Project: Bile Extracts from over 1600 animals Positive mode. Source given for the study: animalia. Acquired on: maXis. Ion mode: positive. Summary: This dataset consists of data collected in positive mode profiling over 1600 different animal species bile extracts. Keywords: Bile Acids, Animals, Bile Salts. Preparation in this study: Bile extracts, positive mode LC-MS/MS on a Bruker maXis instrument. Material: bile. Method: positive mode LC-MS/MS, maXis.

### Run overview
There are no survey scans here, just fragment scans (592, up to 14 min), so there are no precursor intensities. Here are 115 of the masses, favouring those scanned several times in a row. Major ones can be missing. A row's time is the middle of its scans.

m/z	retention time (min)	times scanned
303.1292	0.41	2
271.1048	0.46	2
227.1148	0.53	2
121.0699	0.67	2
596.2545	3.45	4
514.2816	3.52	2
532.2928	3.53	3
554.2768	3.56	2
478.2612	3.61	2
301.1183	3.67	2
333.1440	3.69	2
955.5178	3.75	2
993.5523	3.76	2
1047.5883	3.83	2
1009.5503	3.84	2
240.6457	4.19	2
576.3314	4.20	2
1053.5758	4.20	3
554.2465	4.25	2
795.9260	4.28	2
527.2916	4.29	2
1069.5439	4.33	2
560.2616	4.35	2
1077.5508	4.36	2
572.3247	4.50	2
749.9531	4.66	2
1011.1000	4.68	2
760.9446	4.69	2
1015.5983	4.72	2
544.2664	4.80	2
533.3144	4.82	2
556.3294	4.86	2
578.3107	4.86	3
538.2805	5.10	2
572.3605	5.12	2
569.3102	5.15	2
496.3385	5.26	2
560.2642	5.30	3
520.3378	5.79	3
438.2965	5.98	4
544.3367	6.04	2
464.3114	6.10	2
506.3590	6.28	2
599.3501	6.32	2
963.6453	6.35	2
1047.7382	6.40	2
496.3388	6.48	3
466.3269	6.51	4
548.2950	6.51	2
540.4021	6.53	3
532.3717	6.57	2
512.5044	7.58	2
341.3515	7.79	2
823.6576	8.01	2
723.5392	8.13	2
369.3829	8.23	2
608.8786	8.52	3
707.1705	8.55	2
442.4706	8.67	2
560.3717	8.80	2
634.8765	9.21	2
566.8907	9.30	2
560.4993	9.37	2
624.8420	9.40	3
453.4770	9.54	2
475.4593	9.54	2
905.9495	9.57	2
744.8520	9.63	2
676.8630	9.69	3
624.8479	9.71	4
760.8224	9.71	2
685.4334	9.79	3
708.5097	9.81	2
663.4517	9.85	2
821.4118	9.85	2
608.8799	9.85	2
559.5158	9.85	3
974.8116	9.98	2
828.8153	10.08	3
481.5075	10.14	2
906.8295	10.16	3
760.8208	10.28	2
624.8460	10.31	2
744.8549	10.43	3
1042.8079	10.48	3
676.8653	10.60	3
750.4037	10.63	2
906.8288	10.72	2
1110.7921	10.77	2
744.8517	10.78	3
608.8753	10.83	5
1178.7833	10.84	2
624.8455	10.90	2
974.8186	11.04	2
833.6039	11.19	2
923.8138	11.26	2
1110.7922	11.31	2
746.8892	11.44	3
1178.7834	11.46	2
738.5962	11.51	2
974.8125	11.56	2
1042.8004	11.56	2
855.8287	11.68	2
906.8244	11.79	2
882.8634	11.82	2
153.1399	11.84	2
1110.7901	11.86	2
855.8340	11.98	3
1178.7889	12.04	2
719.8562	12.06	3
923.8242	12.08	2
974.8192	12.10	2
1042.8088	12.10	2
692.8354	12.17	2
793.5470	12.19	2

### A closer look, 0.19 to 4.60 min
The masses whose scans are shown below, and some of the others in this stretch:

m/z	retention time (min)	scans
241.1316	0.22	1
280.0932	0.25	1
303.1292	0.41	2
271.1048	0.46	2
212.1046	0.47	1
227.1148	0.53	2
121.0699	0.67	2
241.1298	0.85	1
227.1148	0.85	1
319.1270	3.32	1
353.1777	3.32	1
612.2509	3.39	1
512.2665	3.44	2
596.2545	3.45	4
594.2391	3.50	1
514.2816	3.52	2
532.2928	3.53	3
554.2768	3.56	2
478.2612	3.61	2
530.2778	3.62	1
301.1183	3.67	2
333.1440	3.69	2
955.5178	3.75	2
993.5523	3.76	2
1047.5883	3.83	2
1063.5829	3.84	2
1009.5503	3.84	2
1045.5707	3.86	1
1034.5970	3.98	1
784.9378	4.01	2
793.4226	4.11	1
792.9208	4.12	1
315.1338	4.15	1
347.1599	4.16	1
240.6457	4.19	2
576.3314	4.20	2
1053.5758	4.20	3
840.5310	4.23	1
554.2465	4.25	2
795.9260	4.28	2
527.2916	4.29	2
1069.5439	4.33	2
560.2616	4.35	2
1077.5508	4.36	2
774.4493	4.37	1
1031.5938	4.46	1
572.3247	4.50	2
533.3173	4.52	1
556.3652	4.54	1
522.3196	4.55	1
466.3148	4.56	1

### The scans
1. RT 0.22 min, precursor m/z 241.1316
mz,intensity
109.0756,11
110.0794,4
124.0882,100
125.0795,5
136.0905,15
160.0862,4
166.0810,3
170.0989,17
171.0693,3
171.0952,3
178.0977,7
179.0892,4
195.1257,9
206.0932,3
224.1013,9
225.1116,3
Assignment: Ion C10H17N4O3+, likely [M+H]+ of C10H16N4O3; structure open. Confidence 0.97.
Possible structures for C10H16N4O3 [M+H]+ (probability):
Balenine, Cn1cnc(CC(NC(=O)CCN)C(=O)O)c1, p=21%
none of these, p=79%
Fragment ions:
195.1257 C9H15N4O+ loss of CH2O2
178.0977 C9H12N3O+ loss of CH5NO2
160.0862 C9H10N3+
124.0882 C6H10N3+
109.0756 C6H9N2+

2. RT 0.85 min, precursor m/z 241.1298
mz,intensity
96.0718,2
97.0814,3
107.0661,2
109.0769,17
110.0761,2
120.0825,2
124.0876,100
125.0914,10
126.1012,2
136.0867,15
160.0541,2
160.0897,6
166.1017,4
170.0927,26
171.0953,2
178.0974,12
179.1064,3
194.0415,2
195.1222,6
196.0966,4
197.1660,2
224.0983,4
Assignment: Ion C10H17N4O3+, likely [M+H]+ of C10H16N4O3; structure open. Confidence 0.98. Class: Peptidomimetics.
Possible structures for C10H16N4O3 [M+H]+ (probability):
Balenine, Cn1cnc(CC(NC(=O)CCN)C(=O)O)c1, p=5%
Anserine, Cn1cncc1CC(NC(=O)CCN)C(=O)O, p=5%
2-(3-aminopropanoylamino)-3-(4H-imidazol-4-yl)butanoic acid, CC(C1C=NC=N1)C(NC(=O)CCN)C(=O)O, p=5%
none of these, p=85%
Fragment ions:
178.0974 C9H12N3O+ loss of CH5NO2
170.0927 C7H12N3O2+ loss of C3H5NO
136.0867 C7H10N3+
124.0876 C6H10N3+
109.0769 C6H9N2+

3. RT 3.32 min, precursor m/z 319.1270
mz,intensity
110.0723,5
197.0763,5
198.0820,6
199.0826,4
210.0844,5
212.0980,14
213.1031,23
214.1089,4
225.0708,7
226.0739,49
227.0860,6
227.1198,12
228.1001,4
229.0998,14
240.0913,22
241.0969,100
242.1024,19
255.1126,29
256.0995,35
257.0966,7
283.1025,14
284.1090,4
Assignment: Ion C16H19N2O5+, likely [M+H]+ of C16H18N2O5; structure open. Confidence 0.92.
Possible structures for C16H18N2O5 [M+H]+ (probability):
C=CC1=C(C)C(O)(C=C2NC(=O)C(CCC(=O)O)=C2C)NC1=O, p=9%
C=CC1=C(C)C(=O)NC1(O)C=C1NC(=O)C(CCC(=O)O)=C1C, p=8%
C=CC1=C(C)C(=O)NC1=CC1(O)NC(=O)C(CCC(=O)O)=C1C, p=5%
none of these, p=78%
Fragment ions:
256.0995 C15H14NO3+ loss of CH5NO2
255.1126 C15H15N2O2+ loss of CH2O2 + H2O
241.0969 C14H13N2O2+ loss of C2H6O3
229.0998 C13H13N2O2+ loss of C3H6O3
227.1198 C14H15N2O+ loss of C2H4O4
226.0739 C10H12NO5+ loss of C6H7N
213.1031 C13H13N2O+

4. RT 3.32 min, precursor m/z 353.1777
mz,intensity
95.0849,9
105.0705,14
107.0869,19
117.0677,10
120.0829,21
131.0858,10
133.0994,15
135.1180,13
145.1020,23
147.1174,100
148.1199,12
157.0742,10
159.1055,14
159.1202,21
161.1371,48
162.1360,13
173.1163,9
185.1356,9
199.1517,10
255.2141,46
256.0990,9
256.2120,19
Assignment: Ion formula C19H29O4S+; adduct and structure open. Confidence 0.96. Class: Steroids and steroid derivatives.
Fragment ions:
255.2141 C19H27+ loss of H2O4S
199.1517 C12H23S+
185.1356 C11H21S+
173.1163 C9H17O3+
161.1371 C9H21S+
159.1202 C9H19S+
147.1174 C11H15+
145.1020 C11H13+
135.1180 C10H15+
131.0858 C10H11+
107.0869 C8H11+
105.0705 C8H9+
95.0849 C7H11+

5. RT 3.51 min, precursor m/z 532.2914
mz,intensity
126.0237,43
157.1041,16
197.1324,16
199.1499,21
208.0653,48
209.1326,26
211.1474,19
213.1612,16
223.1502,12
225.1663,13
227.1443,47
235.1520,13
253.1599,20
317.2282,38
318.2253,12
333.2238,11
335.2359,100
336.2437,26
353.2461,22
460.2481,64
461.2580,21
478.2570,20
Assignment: Ion C26H46NO8S+, likely [M+H]+ of C26H45NO8S; structure open. Confidence 0.98.
Possible structures for C26H45NO8S [M+H]+ (probability):
CC(CCC(=O)NCCS(=O)(=O)O)C1CCC2(O)C3C(O)CC4CC(O)CC(O)C4(C)C3CCC12C, p=4%
CC(CCC(=O)NCCS(=O)(=O)O)C1CCC2C3C(O)C(O)C4CC(O)CCC4(C)C3CC(O)C12C (in silico), p=3%
CC(CCC(=O)NCCS(=O)(=O)O)C1CCC2C3C(O)CC4CC(O)CC(O)C4(C)C3CC(O)C12C (in silico), p=3%
none of these, p=90%
Fragment ions:
461.2580 C23H41O7S+ loss of C3H5NO
353.2461 C24H33O2+
335.2359 C24H31O+
253.1599 C18H21O+
235.1520 C15H23S+
227.1443 C16H19O+
223.1502 C17H19+
211.1474 C16H19+
209.1326 C16H17+
208.0653 C7H14NO4S+
199.1499 C15H19+
197.1324 C15H17+
157.1041 C9H17S+
126.0237 C2H8NO3S+

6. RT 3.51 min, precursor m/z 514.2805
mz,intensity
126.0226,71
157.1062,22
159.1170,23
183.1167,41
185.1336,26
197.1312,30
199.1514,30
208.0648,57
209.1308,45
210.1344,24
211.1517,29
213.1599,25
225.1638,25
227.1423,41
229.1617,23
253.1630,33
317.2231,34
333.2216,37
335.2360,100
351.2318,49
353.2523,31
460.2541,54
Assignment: Ion formula C26H44NO7S+; adduct and structure open. Confidence 0.96. Class: Steroids and steroid derivatives.
Fragment ions:
460.2541 C26H38NO4S+ loss of 3 H2O
351.2318 C24H31O2+
335.2360 C24H31O+
333.2216 C24H29O+
253.1630 C15H25OS+
227.1423 C16H19O+
225.1638 C17H21+
211.1517 C13H23S+
210.1344 C8H20NO5+
208.0648 C7H14NO4S+
199.1514 C12H23S+
185.1336 C14H17+
183.1167 C14H15+
159.1170 C12H15+
157.1062 C9H17S+
126.0226 C2H8NO3S+

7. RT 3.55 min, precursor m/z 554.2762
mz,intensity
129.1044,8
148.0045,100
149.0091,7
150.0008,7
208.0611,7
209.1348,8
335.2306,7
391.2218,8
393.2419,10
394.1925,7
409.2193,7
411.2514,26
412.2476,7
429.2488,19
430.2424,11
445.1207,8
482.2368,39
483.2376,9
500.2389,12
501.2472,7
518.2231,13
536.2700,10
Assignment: Elutes with scan 5, and the two masses fit one molecule, C26H45NO8S, as [M+H]+ there and [M+Na]+ here. That would make the ion C26H45NNaO8S+.
Possible structures for C26H45NO8S [M+Na]+ (probability):
CC(CCC(=O)NCCS(=O)(=O)O)C1CCC2C3C(O)CC4C(O)C(O)CCC4(C)C3CC(O)C12C, p=6%
CC(CCC(=O)NCCS(=O)(=O)O)C1CCC2(O)C3C(O)CC4CC(O)CC(O)C4(C)C3CCC12C, p=6%
CC(CCC(=O)NCCS(=O)(=O)O)C1CCC2C3C(O)C(O)C4CC(O)CCC4(C)C3CC(O)C12C (in silico), p=5%
CC12CCC(O)CC1CC(O)C1C2CC(O)C2(C)C(C(CO)CCC(=O)NCCS(=O)(=O)O)CCC12 (in silico), p=3%
none of these, p=80%
Fragment ions:
536.2700 C26H43NNaO7S+ loss of H2O
501.2472 C23H42NaO8S+ loss of C3H3N

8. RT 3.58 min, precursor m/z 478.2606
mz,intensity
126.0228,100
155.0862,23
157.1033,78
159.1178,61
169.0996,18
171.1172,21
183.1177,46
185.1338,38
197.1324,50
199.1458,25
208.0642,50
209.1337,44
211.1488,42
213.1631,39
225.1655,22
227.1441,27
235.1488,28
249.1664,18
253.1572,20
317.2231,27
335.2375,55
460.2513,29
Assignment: Ion formula C26H40NO5S+; adduct and structure open. Confidence 0.99. Class: Steroids and steroid derivatives.
Fragment ions:
460.2513 C26H38NO4S+ loss of H2O
335.2375 C24H31O+
235.1488 C18H19+
227.1441 C16H19O+
225.1655 C17H21+
213.1631 C16H21+
211.1488 C16H19+
209.1337 C16H17+
208.0642 C7H14NO4S+
197.1324 C15H17+
185.1338 C14H17+
183.1177 C14H15+
171.1172 C13H15+
159.1178 C12H15+
157.1033 C12H13+
155.0862 C12H11+
126.0228 C2H8NO3S+

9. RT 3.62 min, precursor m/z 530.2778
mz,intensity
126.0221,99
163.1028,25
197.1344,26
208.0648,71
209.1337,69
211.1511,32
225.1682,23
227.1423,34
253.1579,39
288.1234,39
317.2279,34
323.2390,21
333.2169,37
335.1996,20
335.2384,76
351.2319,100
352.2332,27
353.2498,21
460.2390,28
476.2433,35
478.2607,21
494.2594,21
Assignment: Ion C26H44NO8S+, likely [M+H]+ of C26H43NO8S; structure open. Confidence 0.92.
Possible structures for C26H43NO8S [M+H]+ (probability):
CC(C=CC(=O)NCCS(=O)(=O)O)C1CCC2C3C(O)C(O)C4CC(O)CCC4(C)C3CC(O)C12C, p=10%
none of these, p=90%
Fragment ions:
494.2594 C26H40NO6S+ loss of 2 H2O
460.2390 C22H38NO7S+ loss of C4H6O
351.2319 C24H31O2+
335.2384 C24H31O+
335.1996 C23H27O2+
317.2279 C24H29+
288.1234 C16H18NO4+
253.1579 C18H21O+
227.1423 C16H19O+
225.1682 C14H25S+
209.1337 C16H17+
208.0648 C7H14NO4S+
197.1344 C15H17+
126.0221 C2H8NO3S+

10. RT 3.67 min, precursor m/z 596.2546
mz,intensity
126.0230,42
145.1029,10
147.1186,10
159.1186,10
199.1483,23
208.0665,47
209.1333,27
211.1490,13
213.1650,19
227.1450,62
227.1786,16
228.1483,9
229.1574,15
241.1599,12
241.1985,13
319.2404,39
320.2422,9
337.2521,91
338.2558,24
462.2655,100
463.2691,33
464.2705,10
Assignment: Tentatively 3-Sulfocholyltaurine, CC(CCC(=O)NCCS(=O)(=O)O)C1CCC2C3C(O)CC4CC(OS(=O)(=O)O)CCC4(C)C3CC(O)C12C or a related isomer (C26H45NO10S2, [M+H]+). Confidence 0.52. Class: Steroids and steroid derivatives.
Possible structures for C26H45NO10S2 [M+H]+ (probability):
3-Sulfocholyltaurine, CC(CCC(=O)NCCS(=O)(=O)O)C1CCC2C3C(O)CC4CC(OS(=O)(=O)O)CCC4(C)C3CC(O)C12C, p=40%
CC(CCC(=O)NCCS(=O)(=O)O)C1CCC2C3C(OS(=O)(=O)O)CC4CC(O)CCC4(C)C3CC(O)C12C, p=13%
CC(CCC(=O)NCCS(=O)(=O)O)C1CCC2C3C(OS(=O)(=O)O)C(O)C4CC(O)CCC4(C)C3CCC12C, p=6%
none of these, p=41%
Fragment ions:
337.2521 C24H33O+
319.2404 C24H31+
241.1599 C17H21O+
227.1786 C17H23+
227.1450 C16H19O+
213.1650 C16H21+
211.1490 C16H19+
209.1333 C16H17+
208.0665 C7H14NO4S+
199.1483 C15H19+
159.1186 C12H15+
147.1186 C11H15+
145.1029 C11H13+
126.0230 C2H8NO3S+

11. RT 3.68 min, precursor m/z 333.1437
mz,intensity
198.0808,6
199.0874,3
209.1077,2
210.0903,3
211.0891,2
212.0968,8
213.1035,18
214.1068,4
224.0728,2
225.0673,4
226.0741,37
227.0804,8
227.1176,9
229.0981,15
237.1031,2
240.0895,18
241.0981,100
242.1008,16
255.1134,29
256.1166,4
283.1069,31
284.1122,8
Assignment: Ion C17H21N2O5+, likely [M+H]+ of C17H20N2O5; structure open. Confidence 0.94.
Fragment ions:
283.1069 C16H15N2O3+
255.1134 C15H15N2O2+ loss of C2H6O3
241.0981 C14H13N2O2+ loss of C3H8O3
240.0895 C11H14NO5+ loss of C6H7N
229.0981 C13H13N2O2+
227.1176 C14H15N2O+
213.1035 C13H13N2O+

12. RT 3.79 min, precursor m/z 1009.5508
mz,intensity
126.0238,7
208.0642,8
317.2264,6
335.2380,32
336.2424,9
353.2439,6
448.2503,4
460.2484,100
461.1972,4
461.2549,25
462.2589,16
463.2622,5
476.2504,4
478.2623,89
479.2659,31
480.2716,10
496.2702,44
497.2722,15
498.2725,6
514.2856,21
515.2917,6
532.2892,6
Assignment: Tentative composition C52H85N2O13S2+. Another ion of the same compound would help confirm this. Confidence 0.72.
Fragment ions:
460.2484 C29H34NO4+
353.2439 C19H33N2O4+
208.0642 C7H14NO4S+
126.0238 C2H8NO3S+

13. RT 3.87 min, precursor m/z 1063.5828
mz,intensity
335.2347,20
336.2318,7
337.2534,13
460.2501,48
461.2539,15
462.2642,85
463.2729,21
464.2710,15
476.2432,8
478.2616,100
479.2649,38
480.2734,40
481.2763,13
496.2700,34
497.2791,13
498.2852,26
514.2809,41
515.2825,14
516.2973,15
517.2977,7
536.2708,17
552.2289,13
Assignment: Ion formula C52H91N2O16S2+; adduct and structure open. Confidence 0.92. Class: Steroids and steroid derivatives. Another ion of the same compound would help confirm this.
Fragment ions:
462.2642 C29H36NO4+
336.2318 C23H30NO+

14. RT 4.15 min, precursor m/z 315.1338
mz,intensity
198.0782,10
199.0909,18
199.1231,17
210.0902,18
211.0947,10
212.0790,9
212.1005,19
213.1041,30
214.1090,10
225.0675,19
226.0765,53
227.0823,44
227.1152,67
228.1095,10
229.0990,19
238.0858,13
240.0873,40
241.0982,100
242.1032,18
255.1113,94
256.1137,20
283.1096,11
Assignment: Ion C17H19N2O4+, likely [M+H]+ of C17H18N2O4; structure open. Confidence 0.91.
Fragment ions:
283.1096 C16H15N2O3+ loss of CH4O
241.0982 C14H13N2O2+ loss of C3H6O2
238.0858 C15H12NO2+ loss of C2H7NO2
229.0990 C13H13N2O2+ loss of C4H6O2
227.0823 C13H11N2O2+ loss of C4H8O2
225.0675 C13H9N2O2+ loss of C4H10O2
213.1041 C13H13N2O+
199.1231 C13H15N2+
198.0782 C9H12NO4+

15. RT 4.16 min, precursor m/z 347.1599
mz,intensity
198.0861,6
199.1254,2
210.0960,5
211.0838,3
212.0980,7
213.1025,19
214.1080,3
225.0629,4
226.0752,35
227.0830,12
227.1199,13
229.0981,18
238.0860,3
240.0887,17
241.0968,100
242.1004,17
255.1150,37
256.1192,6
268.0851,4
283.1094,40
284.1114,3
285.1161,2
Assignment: Ion C18H23N2O5+, likely [M+H]+ of C18H22N2O5; structure open. Confidence 0.95.
Fragment ions:
283.1094 C16H15N2O3+
255.1150 C15H15N2O2+ loss of C3H8O3
241.0968 C14H13N2O2+
240.0887 C11H14NO5+
229.0981 C13H13N2O2+
227.1199 C14H15N2O+
227.0830 C13H11N2O2+
213.1025 C13H13N2O+

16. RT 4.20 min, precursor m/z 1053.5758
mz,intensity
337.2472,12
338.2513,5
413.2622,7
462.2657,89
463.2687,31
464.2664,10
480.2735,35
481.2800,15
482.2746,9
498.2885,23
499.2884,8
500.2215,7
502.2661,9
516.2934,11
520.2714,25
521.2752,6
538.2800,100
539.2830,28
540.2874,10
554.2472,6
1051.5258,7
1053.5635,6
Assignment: Ion formula C52H90N2NaO14S2+; adduct and structure open. Confidence 1.00.

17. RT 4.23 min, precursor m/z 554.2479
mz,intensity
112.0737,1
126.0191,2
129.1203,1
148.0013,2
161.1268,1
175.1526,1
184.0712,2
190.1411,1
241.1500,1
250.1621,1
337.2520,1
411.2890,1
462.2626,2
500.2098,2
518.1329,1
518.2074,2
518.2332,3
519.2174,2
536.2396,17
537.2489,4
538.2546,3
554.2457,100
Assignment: Mass differences fit H2O to 536.2396, H2O + NH3 to 519.2174, 2 H2O to 518.2332.

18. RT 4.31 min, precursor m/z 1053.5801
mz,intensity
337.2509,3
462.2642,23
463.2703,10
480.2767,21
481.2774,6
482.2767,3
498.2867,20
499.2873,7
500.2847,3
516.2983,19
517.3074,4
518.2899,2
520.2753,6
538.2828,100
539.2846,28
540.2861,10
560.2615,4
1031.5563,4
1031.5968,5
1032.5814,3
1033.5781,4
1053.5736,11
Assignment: Ion formula C52H90N2NaO14S2+; adduct and structure open. Much of the strong signal is not assigned to this ion.

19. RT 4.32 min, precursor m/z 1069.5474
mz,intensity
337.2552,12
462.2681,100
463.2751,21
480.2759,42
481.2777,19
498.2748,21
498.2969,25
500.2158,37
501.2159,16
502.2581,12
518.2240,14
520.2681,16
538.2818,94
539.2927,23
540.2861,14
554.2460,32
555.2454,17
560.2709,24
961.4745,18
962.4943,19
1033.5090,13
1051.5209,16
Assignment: Tentative composition C52H90KN2O14S2+. Another ion of the same compound would help confirm this. Confidence 0.82.
Fragment ions:
962.4943 C49H81KNO11S2+

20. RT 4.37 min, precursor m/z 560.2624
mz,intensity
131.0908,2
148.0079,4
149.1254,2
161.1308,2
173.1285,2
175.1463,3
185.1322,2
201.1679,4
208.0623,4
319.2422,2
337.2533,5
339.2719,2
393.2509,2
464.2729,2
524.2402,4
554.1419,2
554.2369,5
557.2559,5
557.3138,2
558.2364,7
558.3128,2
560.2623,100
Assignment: Not annotated.

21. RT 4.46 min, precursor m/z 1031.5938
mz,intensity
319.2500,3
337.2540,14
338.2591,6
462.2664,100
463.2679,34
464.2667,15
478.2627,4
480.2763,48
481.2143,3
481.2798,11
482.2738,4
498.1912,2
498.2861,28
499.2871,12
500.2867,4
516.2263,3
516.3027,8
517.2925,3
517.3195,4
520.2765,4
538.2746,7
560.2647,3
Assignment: Ion formula C52H91N2O14S2+; adduct and structure open. Confidence 1.00.

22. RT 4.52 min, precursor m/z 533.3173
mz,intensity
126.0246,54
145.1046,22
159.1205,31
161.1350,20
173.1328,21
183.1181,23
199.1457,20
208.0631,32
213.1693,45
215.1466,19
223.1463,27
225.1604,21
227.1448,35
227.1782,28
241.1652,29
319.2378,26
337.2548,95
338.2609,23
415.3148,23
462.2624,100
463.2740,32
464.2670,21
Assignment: Likely CC(CCCC(C)(O)COS(=O)(=O)O)C1CCC2C3C(O)CC4CC(O)CCC4(C)C3CC(O)C12C or a close isomer (C27H48O8S, [M+H]+). This scan alone may not settle the call. Confidence 0.88.
Fragment ions:
463.2740 C23H43O7S+ loss of C4H6O
241.1652 C14H25OS+
227.1782 C17H23+
227.1448 C16H19O+
215.1466 C12H23OS+
213.1693 C13H25S+
183.1181 C14H15+
173.1328 C13H17+
161.1350 C9H21S+
159.1205 C9H19S+
145.1046 C8H17S+

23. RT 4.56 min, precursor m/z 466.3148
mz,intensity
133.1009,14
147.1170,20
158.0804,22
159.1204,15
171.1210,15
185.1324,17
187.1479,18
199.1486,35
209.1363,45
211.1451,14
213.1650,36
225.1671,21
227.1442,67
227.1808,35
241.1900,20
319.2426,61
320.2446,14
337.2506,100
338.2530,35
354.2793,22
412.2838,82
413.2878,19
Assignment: Neutral formula C26H43NO6 ([M+H]+); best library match glycocholic acid, SMILES CC(CCC(=O)NCC(=O)O)C1CCC2C3C(O)CC4CC(O)CCC4(C)C3CC(O)C12C.
Fragment ions:
319.2426 C24H31+
227.1808 C17H23+
227.1442 C16H19O+
225.1671 C17H21+
213.1650 C16H21+
199.1486 C15H19+
187.1479 C14H19+
185.1324 C14H17+
158.0804 C7H12NO3+
147.1170 C11H15+
133.1009 C10H13+

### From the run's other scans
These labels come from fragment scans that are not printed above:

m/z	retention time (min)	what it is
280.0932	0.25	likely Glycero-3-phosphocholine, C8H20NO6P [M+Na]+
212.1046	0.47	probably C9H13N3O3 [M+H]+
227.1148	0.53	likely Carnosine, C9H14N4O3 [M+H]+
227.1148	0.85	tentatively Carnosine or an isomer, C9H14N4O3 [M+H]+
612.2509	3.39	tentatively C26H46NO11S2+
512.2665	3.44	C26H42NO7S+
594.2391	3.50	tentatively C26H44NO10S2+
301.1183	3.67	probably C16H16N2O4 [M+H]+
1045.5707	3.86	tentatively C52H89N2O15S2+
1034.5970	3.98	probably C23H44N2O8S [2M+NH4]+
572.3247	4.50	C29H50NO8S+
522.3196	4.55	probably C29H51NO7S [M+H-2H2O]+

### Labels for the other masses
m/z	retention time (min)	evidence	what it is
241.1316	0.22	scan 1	probably C10H16N4O3 [M+H]+
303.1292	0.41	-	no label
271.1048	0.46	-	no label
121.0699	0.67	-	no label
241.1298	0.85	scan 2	probably C10H16N4O3 [M+H]+
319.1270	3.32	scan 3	probably C16H18N2O5 [M+H]+
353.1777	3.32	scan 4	C19H29O4S+
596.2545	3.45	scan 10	tentatively 3-Sulfocholyltaurine or an isomer, C26H45NO10S2 [M+H]+
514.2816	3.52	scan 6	C26H44NO7S+
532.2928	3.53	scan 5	probably C26H45NO8S [M+H]+
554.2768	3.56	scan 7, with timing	probably [M+Na]+ of the molecule that gives 532.2928 (C26H45NO8S)
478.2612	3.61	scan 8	C26H40NO5S+
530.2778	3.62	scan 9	probably C26H43NO8S [M+H]+
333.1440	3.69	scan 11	probably C17H20N2O5 [M+H]+
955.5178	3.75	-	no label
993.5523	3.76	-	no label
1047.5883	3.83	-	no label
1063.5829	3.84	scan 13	probably C52H91N2O16S2+
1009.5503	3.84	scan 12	tentatively C52H85N2O13S2+
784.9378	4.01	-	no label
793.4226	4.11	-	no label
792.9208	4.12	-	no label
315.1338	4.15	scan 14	probably C17H18N2O4 [M+H]+
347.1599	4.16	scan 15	probably C18H22N2O5 [M+H]+
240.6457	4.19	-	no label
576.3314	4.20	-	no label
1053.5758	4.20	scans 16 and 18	C52H90N2NaO14S2+
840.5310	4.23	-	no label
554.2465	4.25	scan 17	no label
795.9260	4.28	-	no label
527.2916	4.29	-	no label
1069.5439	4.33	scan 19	tentatively C52H90KN2O14S2+
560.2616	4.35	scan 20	no label
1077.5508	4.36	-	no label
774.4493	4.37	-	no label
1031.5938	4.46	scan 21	C52H91N2O14S2+
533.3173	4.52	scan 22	likely CC(CCCC(C)(O)COS(=O)(=O)O)C1CCC2C3C(O)CC4CC(O)CCC4(C)C3CC(O)C12C or an isomer, C27H48O8S [M+H]+
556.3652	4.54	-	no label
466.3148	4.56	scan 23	putatively glycocholic acid, C26H43NO6 [M+H]+

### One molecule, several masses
- At 3.53 min, 2 masses probably come from one molecule, C26H45NO8S: 532.2928 [M+H]+ and 554.2768 [M+Na]+.